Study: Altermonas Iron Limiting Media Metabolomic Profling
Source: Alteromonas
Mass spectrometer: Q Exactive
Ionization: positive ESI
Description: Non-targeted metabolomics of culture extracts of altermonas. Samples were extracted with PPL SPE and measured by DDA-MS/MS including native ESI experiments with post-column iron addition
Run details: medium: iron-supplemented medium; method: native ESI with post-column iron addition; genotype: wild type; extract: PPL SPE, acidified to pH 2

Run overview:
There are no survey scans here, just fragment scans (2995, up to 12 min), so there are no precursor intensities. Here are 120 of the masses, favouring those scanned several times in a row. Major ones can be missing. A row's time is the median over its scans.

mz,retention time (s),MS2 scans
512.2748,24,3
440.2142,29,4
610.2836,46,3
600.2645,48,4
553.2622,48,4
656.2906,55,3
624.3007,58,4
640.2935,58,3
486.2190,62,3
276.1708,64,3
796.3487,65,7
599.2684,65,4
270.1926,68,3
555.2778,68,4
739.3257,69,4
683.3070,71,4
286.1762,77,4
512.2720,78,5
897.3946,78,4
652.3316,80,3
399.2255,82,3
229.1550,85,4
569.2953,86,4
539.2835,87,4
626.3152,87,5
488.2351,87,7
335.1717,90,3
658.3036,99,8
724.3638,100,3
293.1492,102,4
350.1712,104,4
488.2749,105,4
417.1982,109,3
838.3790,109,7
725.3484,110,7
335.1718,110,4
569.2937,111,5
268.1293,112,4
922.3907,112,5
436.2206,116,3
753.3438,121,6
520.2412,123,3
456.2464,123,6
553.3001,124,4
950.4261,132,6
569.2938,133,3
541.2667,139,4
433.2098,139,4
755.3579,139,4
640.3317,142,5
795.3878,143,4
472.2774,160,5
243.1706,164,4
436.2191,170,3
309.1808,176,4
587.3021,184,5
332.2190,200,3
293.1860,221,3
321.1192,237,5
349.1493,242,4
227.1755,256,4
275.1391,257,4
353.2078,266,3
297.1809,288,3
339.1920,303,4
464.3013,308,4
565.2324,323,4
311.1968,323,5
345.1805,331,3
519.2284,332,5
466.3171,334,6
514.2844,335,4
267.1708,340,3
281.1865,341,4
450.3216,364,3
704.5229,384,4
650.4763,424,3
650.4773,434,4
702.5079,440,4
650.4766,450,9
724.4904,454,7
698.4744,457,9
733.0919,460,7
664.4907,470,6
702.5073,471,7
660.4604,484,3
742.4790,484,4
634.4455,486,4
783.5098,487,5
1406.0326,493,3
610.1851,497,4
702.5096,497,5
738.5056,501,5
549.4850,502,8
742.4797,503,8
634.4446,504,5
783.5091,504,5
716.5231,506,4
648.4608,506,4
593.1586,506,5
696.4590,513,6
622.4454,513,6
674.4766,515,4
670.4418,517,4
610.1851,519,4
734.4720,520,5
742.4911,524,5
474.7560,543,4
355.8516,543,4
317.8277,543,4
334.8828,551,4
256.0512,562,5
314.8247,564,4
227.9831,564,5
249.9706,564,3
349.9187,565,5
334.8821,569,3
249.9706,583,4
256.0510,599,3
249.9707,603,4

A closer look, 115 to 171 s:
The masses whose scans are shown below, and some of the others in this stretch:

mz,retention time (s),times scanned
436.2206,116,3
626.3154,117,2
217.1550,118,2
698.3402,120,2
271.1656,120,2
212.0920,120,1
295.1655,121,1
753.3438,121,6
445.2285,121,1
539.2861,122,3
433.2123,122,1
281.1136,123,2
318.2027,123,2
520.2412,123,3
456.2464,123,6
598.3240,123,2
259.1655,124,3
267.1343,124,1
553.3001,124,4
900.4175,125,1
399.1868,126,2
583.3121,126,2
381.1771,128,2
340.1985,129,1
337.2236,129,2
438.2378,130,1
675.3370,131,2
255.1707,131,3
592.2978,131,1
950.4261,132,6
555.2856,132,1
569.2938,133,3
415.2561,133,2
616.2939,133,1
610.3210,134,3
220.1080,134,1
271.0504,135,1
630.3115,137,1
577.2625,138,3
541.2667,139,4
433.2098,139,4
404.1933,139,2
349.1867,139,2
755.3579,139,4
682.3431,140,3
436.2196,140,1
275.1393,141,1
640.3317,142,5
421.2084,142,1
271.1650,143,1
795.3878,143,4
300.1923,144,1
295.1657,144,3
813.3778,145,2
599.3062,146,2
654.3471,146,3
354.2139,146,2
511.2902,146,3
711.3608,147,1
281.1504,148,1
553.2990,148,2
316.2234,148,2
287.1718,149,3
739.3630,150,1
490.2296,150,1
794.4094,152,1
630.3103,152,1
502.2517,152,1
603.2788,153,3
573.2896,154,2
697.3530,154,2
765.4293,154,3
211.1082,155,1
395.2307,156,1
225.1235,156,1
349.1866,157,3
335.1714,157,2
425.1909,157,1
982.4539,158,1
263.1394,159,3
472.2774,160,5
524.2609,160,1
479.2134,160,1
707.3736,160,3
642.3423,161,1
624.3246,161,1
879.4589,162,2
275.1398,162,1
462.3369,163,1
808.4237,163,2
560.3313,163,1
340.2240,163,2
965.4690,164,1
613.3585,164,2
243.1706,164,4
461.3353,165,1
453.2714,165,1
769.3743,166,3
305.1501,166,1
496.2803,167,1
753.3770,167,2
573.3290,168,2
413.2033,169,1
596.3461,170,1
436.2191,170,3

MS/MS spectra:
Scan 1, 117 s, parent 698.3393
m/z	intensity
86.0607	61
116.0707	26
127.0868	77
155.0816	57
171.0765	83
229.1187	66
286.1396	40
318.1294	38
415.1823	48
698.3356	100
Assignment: Fragments with one fitting formula: 171.0765 C7H11N2O3+, 155.0816 C7H11N2O2+, 127.0868 C6H11N2O+, 116.0707 C5H10NO2+, 86.0607 C4H8NO+.

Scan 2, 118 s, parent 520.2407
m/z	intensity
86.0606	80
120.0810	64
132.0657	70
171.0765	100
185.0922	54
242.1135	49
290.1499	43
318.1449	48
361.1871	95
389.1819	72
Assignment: Assigned product ions: 389.1819 C19H25N4O5+, 171.0765 C7H11N2O3+, 132.0657 C5H10NO3+, 86.0606 C4H8NO+. Likely formula C24H33N5O8 ([M+H]+, ion C24H34N5O8+). Class: Carboxylic acids and derivatives.
Possible structures for C24H33N5O8 [M+H]+ (probability): CC(N)C(=O)N1CC(O)CC1C(=O)NCC(=O)NC(Cc1ccccc1)C(=O)N1CC(O)CC1C(=O)O (in silico) (17%); something else (83%)

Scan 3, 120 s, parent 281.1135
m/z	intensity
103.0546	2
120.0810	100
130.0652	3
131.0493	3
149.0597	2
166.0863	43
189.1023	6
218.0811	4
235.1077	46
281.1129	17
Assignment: Losses from the precursor: CH2O2 to 235.1077. Tentatively beta-aspartyl-phenylalanine, NC(CC(=O)NC(Cc1ccccc1)C(=O)O)C(=O)O (C13H16N2O5, [M+H]+).
Possible structures for C13H16N2O5 [M+H]+ (probability): beta-aspartyl-phenylalanine, NC(CC(=O)NC(Cc1ccccc1)C(=O)O)C(=O)O (60%); Asp-Phe, NC(CC(=O)O)C(=O)NC(Cc1ccccc1)C(=O)O (5%); something else (35%)

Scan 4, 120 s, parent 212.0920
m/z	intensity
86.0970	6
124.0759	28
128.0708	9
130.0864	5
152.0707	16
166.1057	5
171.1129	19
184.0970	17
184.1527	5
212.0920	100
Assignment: Fragments: 184.0970 C9H14NO3+, 124.0759 C7H10NO+. The ion is C10H14NO4+.

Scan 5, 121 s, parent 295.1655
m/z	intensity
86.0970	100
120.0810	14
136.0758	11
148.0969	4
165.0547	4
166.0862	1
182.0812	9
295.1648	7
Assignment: Fragment formulas: 182.0812 C9H12NO3+, 136.0758 C8H10NO+, 120.0810 C8H10N+, 86.0970 C5H12N+. Tentatively H-Leu-Tyr-OH, CC(C)CC(N)C(=O)NC(Cc1ccc(O)cc1)C(=O)O or a related isomer (C15H22N2O4, [M+H]+). Class: Carboxylic acids and derivatives.

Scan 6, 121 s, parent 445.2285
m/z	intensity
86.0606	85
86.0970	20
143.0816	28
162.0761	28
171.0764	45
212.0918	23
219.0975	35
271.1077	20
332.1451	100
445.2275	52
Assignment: Fragments: 332.1451 C13H22N3O7+, 219.0975 C8H15N2O5+, 171.0764 C7H11N2O3+, 86.0606 C4H8NO+. Likely formula C19H32N4O8 ([M+H]+, ion C19H33N4O8+).

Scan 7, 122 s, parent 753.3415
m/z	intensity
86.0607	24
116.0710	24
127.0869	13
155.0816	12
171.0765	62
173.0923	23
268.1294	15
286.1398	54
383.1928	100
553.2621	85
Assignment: Best ion formula, uncertain: C32H49N8O13+.

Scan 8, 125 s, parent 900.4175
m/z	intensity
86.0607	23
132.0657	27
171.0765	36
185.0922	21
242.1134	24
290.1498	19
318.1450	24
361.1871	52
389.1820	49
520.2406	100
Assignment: Fragments with one fitting formula: 171.0765 C7H11N2O3+, 132.0657 C5H10NO3+, 86.0607 C4H8NO+.

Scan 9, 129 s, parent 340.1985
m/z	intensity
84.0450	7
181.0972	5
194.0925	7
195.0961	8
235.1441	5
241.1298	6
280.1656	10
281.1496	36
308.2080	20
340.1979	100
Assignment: Best ion formula, uncertain: C15H26N5O4+.

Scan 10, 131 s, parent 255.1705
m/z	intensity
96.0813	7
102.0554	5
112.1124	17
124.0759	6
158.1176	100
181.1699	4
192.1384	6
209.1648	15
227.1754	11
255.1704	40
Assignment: Assigned product ions: 227.1754 C12H23N2O2+, 209.1648 C12H21N2O+, 158.1176 C8H16NO2+, 124.0759 C7H10NO+, 112.1124 C7H14N+, 96.0813 C6H10N+. Likely formula C13H22N2O3 ([M+H]+, ion C13H23N2O3+). Class: Carboxylic acids and derivatives.

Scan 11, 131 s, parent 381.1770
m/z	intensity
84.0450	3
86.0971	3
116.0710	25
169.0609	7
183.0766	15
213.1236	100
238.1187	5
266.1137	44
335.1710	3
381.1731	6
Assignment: Assigned product ions: 266.1137 C12H16N3O4+, 213.1236 C10H17N2O3+, 183.0766 C8H11N2O3+, 116.0710 C5H10NO2+. Likely formula C17H24N4O6 ([M+H]+, ion C17H25N4O6+). Class: Polypeptides.
Possible structures for C17H24N4O6 [M+H]+ (probability): O=C1CCC(C(=O)NCC(=O)N2CCCC2C(=O)N2CCCC2C(=O)O)N1 (in silico) (19%); something else (81%)

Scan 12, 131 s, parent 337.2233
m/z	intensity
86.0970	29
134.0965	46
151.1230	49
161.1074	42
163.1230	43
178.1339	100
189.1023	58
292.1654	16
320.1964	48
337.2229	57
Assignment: Fragment formulas: 320.1964 C17H26N3O3+, 189.1023 C11H13N2O+, 178.1339 C10H16N3+, 151.1230 C9H15N2+. Likely formula C17H28N4O3 ([M+H]+, ion C17H29N4O3+). Class: Carboxylic acids and derivatives.

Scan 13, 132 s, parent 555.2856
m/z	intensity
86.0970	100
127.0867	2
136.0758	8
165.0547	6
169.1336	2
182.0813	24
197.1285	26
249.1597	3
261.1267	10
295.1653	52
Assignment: Peaks explained: 295.1653 C15H23N2O4+, 197.1285 C10H17N2O2+, 86.0970 C5H12N+. The ion is C26H43N4O7S+. Class: Polypeptides.

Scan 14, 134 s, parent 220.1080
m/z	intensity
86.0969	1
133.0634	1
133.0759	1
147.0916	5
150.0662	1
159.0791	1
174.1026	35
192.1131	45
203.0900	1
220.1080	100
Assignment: Peaks explained: 192.1131 C10H14N3O+, 174.1026 C10H12N3+, 147.0916 C9H11N2+. Likely formula C11H13N3O2 ([M+H]+, ion C11H14N3O2+).

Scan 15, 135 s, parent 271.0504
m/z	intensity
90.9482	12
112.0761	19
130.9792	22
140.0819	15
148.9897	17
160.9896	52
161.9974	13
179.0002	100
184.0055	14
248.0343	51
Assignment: Reads as iron adduct ion (FeC10H17NO4+).

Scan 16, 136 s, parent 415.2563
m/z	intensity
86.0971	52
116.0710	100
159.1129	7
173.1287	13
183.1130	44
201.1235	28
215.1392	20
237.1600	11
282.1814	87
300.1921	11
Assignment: Likely formula C19H34N4O6 ([M+H]+, ion C19H35N4O6+). Class: Polypeptides.
Possible structures for C19H34N4O6 [M+H]+ (probability): CCC(C)C(N)C(=O)NC(CO)C(=O)NC(C(=O)N1CCCC1C(=O)O)C(C)C (in silico) (16%); something else (84%)

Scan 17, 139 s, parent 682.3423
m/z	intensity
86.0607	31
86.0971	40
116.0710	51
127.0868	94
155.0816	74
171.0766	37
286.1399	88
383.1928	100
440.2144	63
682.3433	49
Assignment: Fragments with one fitting formula: 171.0766 C7H11N2O3+, 155.0816 C7H11N2O2+, 127.0868 C6H11N2O+, 116.0710 C5H10NO2+, 86.0971 C5H12N+.

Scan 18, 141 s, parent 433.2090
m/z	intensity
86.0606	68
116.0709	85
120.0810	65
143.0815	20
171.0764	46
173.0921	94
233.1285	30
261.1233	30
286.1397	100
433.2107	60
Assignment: Assigned ions: 286.1397 C12H20N3O5+, 173.0921 C7H13N2O3+, 116.0709 C5H10NO2+. Likely formula C21H28N4O6 ([M+H]+, ion C21H29N4O6+). Class: Carboxylic acids and derivatives.
Possible structures for C21H28N4O6 [M+H]+ (probability): NC(Cc1ccccc1)C(=O)N1CC(O)CC1C(=O)NCC(=O)N1CCCC1C(=O)O (in silico) (22%); something else (78%)

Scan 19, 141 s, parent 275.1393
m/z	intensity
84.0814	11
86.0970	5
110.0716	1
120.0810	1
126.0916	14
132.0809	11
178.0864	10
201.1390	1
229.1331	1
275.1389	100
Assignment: Assigned ions: 178.0864 C10H12NO2+, 132.0809 C9H10N+, 126.0916 C7H12NO+, 120.0810 C8H10N+, 86.0970 C5H12N+, 84.0814 C5H10N+. The ion is C15H19N2O3+. Class: Carboxylic acids and derivatives.
Possible structures for C15H18N2O3 [M+H]+ (probability): O=C(O)C(Cc1ccccc1)NC(=O)C1CCC=CN1 (in silico) (7%); O=C(O)C1CCCN1C(=O)C1Cc2ccccc2CN1 (7%); O=C(O)C1Cc2ccccc2CN1C(=O)C1CCCN1 (3%); something else (83%)

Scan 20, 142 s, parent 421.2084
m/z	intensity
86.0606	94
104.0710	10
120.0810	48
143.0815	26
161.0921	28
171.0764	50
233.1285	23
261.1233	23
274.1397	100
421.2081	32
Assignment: Fragment formulas: 274.1397 C11H20N3O5+, 86.0606 C4H8NO+. Likely formula C20H28N4O6 ([M+H]+, ion C20H29N4O6+). Class: Carboxylic acids and derivatives.

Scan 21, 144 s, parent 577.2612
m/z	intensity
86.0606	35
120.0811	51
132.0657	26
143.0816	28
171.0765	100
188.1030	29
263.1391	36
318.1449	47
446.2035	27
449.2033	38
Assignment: Likely formula C26H36N6O9 ([M+H]+, ion C26H37N6O9+).

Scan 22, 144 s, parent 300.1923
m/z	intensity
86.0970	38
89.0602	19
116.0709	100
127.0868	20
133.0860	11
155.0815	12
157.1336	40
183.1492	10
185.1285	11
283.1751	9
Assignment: Assigned ions: 157.1336 C8H17N2O+, 116.0709 C5H10NO2+. Likely formula C14H25N3O4 ([M+H]+, ion C14H26N3O4+). Class: Carboxylic acids and derivatives.
Possible structures for C14H25N3O4 [M+H]+ (probability): Ala-Ile-Pro, CCC(C)C(NC(=O)C(C)N)C(=O)N1CCCC1C(=O)O (7%); Leu-Ala-Pro, CC(C)CC(N)C(=O)NC(C)C(=O)N1CCCC1C(=O)O (7%); Ala-Leu-Pro, CC(C)CC(NC(=O)C(C)N)C(=O)N1CCCC1C(=O)O (3%); Ile-Ala-Pro, CCC(C)C(N)C(=O)NC(C)C(=O)N1CCCC1C(=O)O (3%); something else (80%)

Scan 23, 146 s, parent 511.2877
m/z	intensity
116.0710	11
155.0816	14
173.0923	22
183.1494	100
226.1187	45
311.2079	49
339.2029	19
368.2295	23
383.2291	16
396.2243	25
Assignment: Peaks explained: 396.2243 C18H30N5O5+, 226.1187 C10H16N3O3+, 183.1494 C10H19N2O+. Likely formula C23H38N6O7 ([M+H]+, ion C23H39N6O7+). Class: Polypeptides.

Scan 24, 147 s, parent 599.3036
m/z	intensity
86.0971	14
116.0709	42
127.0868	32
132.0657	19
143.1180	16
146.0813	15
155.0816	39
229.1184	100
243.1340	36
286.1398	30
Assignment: Fragments with one fitting formula: 155.0816 C7H11N2O2+, 143.1180 C7H15N2O+, 132.0657 C5H10NO3+, 127.0868 C6H11N2O+, 116.0709 C5H10NO2+.

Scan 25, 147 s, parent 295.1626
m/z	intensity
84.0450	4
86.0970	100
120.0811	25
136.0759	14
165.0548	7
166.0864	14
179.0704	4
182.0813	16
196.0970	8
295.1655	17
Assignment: Best ion formula, uncertain: C13H24N2NaO4+. Another ion of the same compound would help confirm this.

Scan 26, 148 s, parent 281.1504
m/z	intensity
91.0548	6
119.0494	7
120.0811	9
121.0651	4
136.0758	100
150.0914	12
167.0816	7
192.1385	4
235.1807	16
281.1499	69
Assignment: Marker ions: 136.0758 tyrosine immonium, 120.0811 phenylalanine immonium. C14H20N2O4, [M+H]+: Tyrosyl-Valine or an isomer (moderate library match). CC(C)C(NC(=O)C(N)Cc1ccc(O)cc1)C(=O)O. Compound class: Organic acids and derivatives / Carboxylic acids and derivatives.

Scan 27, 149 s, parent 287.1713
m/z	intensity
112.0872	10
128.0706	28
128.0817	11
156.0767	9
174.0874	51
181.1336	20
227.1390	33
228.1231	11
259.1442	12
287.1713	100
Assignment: Fragments: 227.1390 C11H19N2O3+, 181.1336 C10H17N2O+, 174.0874 C6H12N3O3+, 128.0706 C6H10NO2+. Likely formula C12H22N4O4 ([M+H]+, ion C12H23N4O4+). Class: Carboxylic acids and derivatives.

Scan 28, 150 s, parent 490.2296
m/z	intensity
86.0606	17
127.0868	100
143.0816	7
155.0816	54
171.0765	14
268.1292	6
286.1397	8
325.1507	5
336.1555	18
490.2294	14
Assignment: Fragment formulas: 155.0816 C7H11N2O2+, 127.0868 C6H11N2O+. Likely formula C23H31N5O7 ([M+H]+, ion C23H32N5O7+).
Possible structures for C23H31N5O7 [M+H]+ (probability): Gly-Phe-Hyp-Gly-Pro, NCC(=O)NC(Cc1ccccc1)C(=O)N1CC(O)CC1C(=O)NCC(=O)N1CCCC1C(=O)O (49%); NCC(=O)N1CCCC1C(=O)N1CC(O)CC1C(=O)NCC(=O)NC(Cc1ccccc1)C(=O)O (in silico) (6%); something else (45%)

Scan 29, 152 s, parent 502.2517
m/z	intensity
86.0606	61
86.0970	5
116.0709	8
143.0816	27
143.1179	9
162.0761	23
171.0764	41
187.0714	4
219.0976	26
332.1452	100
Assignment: Assigned product ions: 332.1452 C13H22N3O7+, 219.0976 C8H15N2O5+, 171.0764 C7H11N2O3+, 162.0761 C6H12NO4+, 143.0816 C6H11N2O2+, 86.0606 C4H8NO+. Likely formula C21H35N5O9 ([M+H]+, ion C21H36N5O9+).

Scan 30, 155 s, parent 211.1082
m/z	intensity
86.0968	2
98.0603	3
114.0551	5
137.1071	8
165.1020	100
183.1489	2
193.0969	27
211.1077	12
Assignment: Assigned product ions: 193.0969 C10H13N2O2+, 165.1020 C9H13N2O+, 137.1071 C8H13N2+, 114.0551 C5H8NO2+. The ion is C10H15N2O3+. Class: Carboxylic acids and derivatives.

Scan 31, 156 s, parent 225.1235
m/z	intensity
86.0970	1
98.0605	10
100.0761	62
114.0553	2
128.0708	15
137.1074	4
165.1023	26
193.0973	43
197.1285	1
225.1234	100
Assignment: Assigned ions: 193.0973 C10H13N2O2+, 165.1023 C9H13N2O+, 137.1074 C8H13N2+, 128.0708 C6H10NO2+, 100.0761 C5H10NO+, 98.0605 C5H8NO+. Likely formula C11H16N2O3 ([M+H]+, ion C11H17N2O3+). Class: Carboxylic acids and derivatives.
Possible structures for C11H16N2O3 [M+H]+ (probability): 5-methoxy-1,7-diazatricyclo[7.3.0.03,7]dodecane-2,8-dione, COC1CC2C(=O)N3CCCC3C(=O)N2C1 (24%); COC12CCCN1C(=O)C1CCCN1C2=O (in silico) (6%); something else (70%)

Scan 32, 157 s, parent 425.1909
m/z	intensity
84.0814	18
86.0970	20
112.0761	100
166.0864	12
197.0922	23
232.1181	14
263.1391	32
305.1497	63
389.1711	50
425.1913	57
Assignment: Fragment formulas: 305.1497 C16H21N2O4+, 112.0761 C6H10NO+. Likely formula C20H28N2O8 ([M+H]+, ion C20H29N2O8+). Class: Carboxylic acids and derivatives.

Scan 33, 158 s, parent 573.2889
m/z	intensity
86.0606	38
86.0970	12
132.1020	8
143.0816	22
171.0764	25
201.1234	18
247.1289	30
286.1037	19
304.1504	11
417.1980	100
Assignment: Likely formula C24H40N6O10 ([M+H]+, ion C24H41N6O10+). Class: Carboxylic acids and derivatives.

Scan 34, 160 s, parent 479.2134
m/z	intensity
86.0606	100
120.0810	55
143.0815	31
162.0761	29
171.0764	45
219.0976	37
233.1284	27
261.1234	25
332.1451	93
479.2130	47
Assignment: Fragments: 332.1451 C13H22N3O7+, 120.0810 C8H10N+, 86.0606 C4H8NO+. Likely formula C22H30N4O8 ([M+H]+, ion C22H31N4O8+). Class: Carboxylic acids and derivatives.

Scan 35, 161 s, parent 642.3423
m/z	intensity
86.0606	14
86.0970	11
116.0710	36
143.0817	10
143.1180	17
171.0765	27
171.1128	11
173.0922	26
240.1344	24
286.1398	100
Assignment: Fragments: 286.1398 C12H20N3O5+, 240.1344 C11H18N3O3+, 173.0922 C7H13N2O3+, 171.0765 C7H11N2O3+, 143.1180 C7H15N2O+, 116.0710 C5H10NO2+. The ion is C28H48N7O10+. Class: Carboxylic acids and derivatives.

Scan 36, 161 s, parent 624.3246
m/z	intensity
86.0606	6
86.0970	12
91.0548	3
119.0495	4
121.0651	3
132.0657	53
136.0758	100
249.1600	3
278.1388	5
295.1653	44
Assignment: Fragments: 136.0758 C8H10NO+, 132.0657 C5H10NO3+. Best ion formula, uncertain: C29H46N5O10+.
Possible structures for C29H45N5O10 [M+H]+ (probability): CC(C)CC(N)C(=O)NC(CC(C)C)C(=O)NC(CCC(=O)O)C(=O)NC(Cc1ccc(O)cc1)C(=O)NC(CO)C(=O)O (23%); CCC(C)C(NC(=O)C(CO)NC(=O)C(N)Cc1ccc(O)cc1)C(=O)NC(CCC(=O)O)C(=O)NC(CC(C)C)C(=O)O (3%); something else (74%)

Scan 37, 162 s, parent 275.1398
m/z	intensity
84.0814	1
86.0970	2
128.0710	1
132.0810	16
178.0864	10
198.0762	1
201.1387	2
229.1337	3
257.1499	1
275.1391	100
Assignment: Fragment formulas: 178.0864 C10H12NO2+, 132.0810 C9H10N+. Likely formula C15H18N2O3 ([M+H]+, ion C15H19N2O3+).
Possible structures for C15H18N2O3 [M+H]+ (probability): O=C(O)C1Cc2ccccc2CN1C(=O)C1CCCN1 (16%); O=C(O)C1c2ccccc2CCN1C(=O)C1CCCN1 (5%); O=C(O)C1CCCN1C(=O)C1Cc2ccccc2CN1 (3%); something else (76%)

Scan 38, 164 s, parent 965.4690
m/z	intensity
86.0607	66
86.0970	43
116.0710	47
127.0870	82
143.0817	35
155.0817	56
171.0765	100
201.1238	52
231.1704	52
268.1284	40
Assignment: Fragments with one fitting formula: 171.0765 C7H11N2O3+, 155.0817 C7H11N2O2+, 127.0870 C6H11N2O+, 116.0710 C5H10NO2+, 86.0607 C4H8NO+.

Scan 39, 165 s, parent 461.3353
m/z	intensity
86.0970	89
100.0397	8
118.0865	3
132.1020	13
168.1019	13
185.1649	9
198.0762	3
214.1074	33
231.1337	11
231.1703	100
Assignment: Assigned ions: 231.1703 C11H23N2O3+, 231.1337 C10H19N2O4+, 214.1074 C10H16NO4+, 168.1019 C9H14NO2+, 132.1020 C6H14NO2+, 86.0970 C5H12N+. The ion is C22H45N4O6+. Class: Carboxylic acids and derivatives.

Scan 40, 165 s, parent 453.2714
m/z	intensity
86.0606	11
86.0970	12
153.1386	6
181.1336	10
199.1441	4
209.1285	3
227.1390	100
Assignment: Fragments: 227.1390 C11H19N2O3+, 181.1336 C10H17N2O+, 86.0970 C5H12N+, 86.0606 C4H8NO+. The ion is C22H37N4O6+. Class: Carboxylic acids and derivatives.

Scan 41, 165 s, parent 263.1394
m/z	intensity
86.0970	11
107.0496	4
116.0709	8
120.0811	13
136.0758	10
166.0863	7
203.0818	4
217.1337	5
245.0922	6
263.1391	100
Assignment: Fragments: 120.0811 C8H10N+, 86.0970 C5H12N+. Best ion formula, uncertain: C14H19N2O3+.

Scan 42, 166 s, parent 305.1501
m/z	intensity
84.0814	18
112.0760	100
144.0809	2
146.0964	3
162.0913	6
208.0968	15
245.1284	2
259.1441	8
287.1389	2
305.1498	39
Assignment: Assigned product ions: 208.0968 C11H14NO3+, 112.0760 C6H10NO+, 84.0814 C5H10N+. Likely formula C16H20N2O4 ([M+H]+, ion C16H21N2O4+). Class: Carboxylic acids and derivatives.
Possible structures for C16H20N2O4 [M+H]+ (probability): CC(=O)N1CCCC1C(=O)NC(Cc1ccccc1)C(=O)O (23%); CC(=O)NC(Cc1ccccc1)C(=O)N1CCCC1C(=O)O (4%); something else (73%)

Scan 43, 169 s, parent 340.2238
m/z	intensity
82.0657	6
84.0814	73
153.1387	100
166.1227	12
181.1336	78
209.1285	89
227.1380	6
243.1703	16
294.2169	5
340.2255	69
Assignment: Peaks explained: 209.1285 C11H17N2O2+, 153.1387 C9H17N2+. Likely formula C17H29N3O4 ([M+H]+, ion C17H30N3O4+).

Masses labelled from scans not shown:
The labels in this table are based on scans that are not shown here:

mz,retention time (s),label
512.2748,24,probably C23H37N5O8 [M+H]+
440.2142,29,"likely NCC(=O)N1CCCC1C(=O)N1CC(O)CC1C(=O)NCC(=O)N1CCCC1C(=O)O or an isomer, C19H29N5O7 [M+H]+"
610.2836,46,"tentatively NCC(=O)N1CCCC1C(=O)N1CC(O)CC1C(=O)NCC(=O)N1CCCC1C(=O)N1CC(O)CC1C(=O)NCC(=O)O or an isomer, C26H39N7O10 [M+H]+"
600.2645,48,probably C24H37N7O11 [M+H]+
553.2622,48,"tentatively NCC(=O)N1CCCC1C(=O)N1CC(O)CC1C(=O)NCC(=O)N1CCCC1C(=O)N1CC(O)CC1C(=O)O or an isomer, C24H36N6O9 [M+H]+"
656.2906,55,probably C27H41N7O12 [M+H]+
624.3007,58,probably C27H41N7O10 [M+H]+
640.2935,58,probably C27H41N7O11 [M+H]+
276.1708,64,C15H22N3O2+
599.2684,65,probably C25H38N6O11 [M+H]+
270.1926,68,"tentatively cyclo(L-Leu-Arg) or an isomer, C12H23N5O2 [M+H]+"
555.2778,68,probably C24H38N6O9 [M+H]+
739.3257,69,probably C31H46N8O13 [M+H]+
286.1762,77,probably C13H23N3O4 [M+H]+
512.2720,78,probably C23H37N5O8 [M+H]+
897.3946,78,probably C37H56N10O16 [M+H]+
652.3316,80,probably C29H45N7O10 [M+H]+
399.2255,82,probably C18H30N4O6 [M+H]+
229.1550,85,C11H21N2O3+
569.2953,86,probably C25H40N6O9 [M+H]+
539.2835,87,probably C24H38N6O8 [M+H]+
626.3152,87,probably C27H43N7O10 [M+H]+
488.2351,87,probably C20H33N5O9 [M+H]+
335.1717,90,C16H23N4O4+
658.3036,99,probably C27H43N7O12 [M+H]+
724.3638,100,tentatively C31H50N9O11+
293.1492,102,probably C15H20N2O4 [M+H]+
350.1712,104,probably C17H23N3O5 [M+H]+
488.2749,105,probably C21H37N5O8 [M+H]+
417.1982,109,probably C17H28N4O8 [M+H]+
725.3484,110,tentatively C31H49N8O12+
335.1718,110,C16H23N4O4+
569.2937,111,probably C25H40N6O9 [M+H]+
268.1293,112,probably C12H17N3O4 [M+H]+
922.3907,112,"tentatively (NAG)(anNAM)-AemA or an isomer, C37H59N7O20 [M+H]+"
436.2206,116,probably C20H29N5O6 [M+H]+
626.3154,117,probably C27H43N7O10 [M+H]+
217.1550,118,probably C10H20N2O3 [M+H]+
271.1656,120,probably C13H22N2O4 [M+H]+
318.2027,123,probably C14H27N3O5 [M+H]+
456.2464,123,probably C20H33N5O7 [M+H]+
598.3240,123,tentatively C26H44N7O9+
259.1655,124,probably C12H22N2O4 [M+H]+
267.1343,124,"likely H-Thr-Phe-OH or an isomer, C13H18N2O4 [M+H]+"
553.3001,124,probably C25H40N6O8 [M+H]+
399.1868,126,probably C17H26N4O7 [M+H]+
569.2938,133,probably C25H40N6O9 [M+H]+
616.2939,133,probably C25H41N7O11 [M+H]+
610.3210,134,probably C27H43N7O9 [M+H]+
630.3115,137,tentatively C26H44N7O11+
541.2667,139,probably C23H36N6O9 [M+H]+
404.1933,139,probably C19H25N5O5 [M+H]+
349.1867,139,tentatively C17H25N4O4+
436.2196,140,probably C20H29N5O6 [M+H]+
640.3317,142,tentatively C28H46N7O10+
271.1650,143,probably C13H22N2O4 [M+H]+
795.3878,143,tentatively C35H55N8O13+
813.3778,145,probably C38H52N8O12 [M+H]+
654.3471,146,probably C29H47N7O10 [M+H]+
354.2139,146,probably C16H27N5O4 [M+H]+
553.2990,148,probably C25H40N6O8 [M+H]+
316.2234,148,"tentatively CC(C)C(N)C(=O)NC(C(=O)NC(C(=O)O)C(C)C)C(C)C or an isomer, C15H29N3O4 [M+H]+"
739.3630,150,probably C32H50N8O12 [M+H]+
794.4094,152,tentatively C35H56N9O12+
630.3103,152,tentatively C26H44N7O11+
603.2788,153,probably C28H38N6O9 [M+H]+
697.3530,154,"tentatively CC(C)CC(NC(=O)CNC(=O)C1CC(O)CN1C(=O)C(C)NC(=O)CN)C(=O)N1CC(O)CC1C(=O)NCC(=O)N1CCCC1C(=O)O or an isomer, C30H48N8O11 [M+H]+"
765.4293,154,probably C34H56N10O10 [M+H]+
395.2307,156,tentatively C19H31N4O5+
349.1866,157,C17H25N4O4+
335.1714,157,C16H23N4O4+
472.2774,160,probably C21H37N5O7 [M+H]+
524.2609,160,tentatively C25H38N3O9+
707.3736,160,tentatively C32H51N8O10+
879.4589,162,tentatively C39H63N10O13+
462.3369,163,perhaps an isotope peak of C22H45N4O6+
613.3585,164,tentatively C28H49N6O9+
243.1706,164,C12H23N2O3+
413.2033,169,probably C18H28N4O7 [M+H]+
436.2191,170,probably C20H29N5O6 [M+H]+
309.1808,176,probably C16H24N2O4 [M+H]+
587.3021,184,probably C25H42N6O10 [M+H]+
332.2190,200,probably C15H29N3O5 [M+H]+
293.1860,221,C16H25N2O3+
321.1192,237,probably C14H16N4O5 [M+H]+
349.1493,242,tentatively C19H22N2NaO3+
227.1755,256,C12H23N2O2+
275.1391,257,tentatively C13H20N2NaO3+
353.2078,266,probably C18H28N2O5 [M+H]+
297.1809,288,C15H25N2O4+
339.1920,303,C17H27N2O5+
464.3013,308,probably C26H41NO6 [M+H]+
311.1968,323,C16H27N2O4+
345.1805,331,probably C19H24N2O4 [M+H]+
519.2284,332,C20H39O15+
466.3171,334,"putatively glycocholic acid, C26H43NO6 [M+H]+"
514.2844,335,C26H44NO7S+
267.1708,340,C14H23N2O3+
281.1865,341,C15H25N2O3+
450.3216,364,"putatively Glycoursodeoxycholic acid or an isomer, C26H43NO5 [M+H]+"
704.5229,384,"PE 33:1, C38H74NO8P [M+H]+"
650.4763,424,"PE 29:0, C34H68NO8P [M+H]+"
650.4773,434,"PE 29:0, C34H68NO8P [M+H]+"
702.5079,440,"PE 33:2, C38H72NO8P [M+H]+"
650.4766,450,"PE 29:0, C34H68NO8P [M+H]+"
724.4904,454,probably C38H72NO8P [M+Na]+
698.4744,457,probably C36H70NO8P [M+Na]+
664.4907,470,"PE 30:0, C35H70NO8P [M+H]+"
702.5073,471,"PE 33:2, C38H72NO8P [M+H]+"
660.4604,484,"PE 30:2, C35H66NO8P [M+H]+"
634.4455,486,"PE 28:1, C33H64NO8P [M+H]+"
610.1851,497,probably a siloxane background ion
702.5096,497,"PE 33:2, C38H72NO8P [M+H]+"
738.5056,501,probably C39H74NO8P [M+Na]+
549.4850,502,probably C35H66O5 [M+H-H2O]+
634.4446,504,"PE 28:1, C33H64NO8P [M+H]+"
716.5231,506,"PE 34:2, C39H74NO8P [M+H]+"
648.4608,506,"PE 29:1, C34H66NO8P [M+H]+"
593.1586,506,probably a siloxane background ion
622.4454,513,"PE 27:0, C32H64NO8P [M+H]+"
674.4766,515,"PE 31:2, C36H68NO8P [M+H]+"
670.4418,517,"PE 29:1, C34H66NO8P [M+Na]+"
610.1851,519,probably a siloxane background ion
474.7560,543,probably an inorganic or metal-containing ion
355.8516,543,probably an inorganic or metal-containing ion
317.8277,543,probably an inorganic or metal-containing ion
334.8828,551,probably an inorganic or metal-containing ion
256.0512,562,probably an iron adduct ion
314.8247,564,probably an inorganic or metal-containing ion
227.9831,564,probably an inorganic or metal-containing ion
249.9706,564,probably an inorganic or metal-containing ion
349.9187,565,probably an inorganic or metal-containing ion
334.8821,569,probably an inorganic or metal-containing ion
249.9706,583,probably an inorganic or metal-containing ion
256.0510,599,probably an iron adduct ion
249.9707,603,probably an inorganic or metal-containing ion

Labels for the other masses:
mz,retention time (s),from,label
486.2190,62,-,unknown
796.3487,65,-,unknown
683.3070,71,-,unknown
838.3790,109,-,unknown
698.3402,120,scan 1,unknown
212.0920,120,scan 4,C10H14NO4+
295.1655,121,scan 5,"tentatively H-Leu-Tyr-OH or an isomer, C15H22N2O4 [M+H]+"
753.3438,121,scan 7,tentatively C32H49N8O13+
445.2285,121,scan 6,probably C19H32N4O8 [M+H]+
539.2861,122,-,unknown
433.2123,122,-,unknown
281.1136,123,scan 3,"tentatively beta-aspartyl-phenylalanine, C13H16N2O5 [M+H]+"
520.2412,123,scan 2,probably C24H33N5O8 [M+H]+
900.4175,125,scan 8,unknown
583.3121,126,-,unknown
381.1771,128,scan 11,probably C17H24N4O6 [M+H]+
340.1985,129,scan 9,tentatively C15H26N5O4+
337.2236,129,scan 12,probably C17H28N4O3 [M+H]+
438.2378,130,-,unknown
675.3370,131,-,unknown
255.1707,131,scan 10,probably C13H22N2O3 [M+H]+
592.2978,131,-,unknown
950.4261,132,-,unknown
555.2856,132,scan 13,C26H43N4O7S+
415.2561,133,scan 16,probably C19H34N4O6 [M+H]+
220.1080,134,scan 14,probably C11H13N3O2 [M+H]+
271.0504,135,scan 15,probably an iron adduct ion
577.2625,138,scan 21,probably C26H36N6O9 [M+H]+
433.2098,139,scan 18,probably C21H28N4O6 [M+H]+
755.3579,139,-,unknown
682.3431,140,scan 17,unknown
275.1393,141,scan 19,C15H19N2O3+
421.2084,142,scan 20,probably C20H28N4O6 [M+H]+
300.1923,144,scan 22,probably C14H25N3O4 [M+H]+
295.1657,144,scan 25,tentatively C13H24N2NaO4+
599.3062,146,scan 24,unknown
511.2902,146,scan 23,probably C23H38N6O7 [M+H]+
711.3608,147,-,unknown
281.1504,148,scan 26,"tentatively Tyrosyl-Valine or an isomer, C14H20N2O4 [M+H]+"
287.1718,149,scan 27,probably C12H22N4O4 [M+H]+
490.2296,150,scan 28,probably C23H31N5O7 [M+H]+
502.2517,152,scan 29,probably C21H35N5O9 [M+H]+
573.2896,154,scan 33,probably C24H40N6O10 [M+H]+
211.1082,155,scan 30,C10H15N2O3+
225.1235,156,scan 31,probably C11H16N2O3 [M+H]+
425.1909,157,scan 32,probably C20H28N2O8 [M+H]+
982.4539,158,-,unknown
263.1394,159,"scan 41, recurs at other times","tentatively C14H19N2O3+ (perhaps background, or a peak's tail)"
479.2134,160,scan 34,probably C22H30N4O8 [M+H]+
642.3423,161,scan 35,C28H48N7O10+
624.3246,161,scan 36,tentatively C29H46N5O10+
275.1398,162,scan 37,probably C15H18N2O3 [M+H]+
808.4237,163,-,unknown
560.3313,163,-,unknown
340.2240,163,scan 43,probably C17H29N3O4 [M+H]+
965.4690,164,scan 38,unknown
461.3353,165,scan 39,C22H45N4O6+
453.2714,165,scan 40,C22H37N4O6+
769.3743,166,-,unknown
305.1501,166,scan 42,probably C16H20N2O4 [M+H]+
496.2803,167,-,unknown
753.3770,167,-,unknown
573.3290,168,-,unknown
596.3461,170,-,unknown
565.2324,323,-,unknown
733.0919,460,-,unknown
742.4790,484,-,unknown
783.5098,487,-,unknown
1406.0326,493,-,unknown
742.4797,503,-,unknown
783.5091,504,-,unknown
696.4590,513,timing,probably [M+Na]+ of the molecule that gives 674.4766 (PE 31:2)
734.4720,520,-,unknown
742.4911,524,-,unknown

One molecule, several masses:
- At 515 s, 2 masses probably come from one molecule, PE 31:2 (C36H68NO8P): 674.4766 [M+H]+ and 696.4590 [M+Na]+.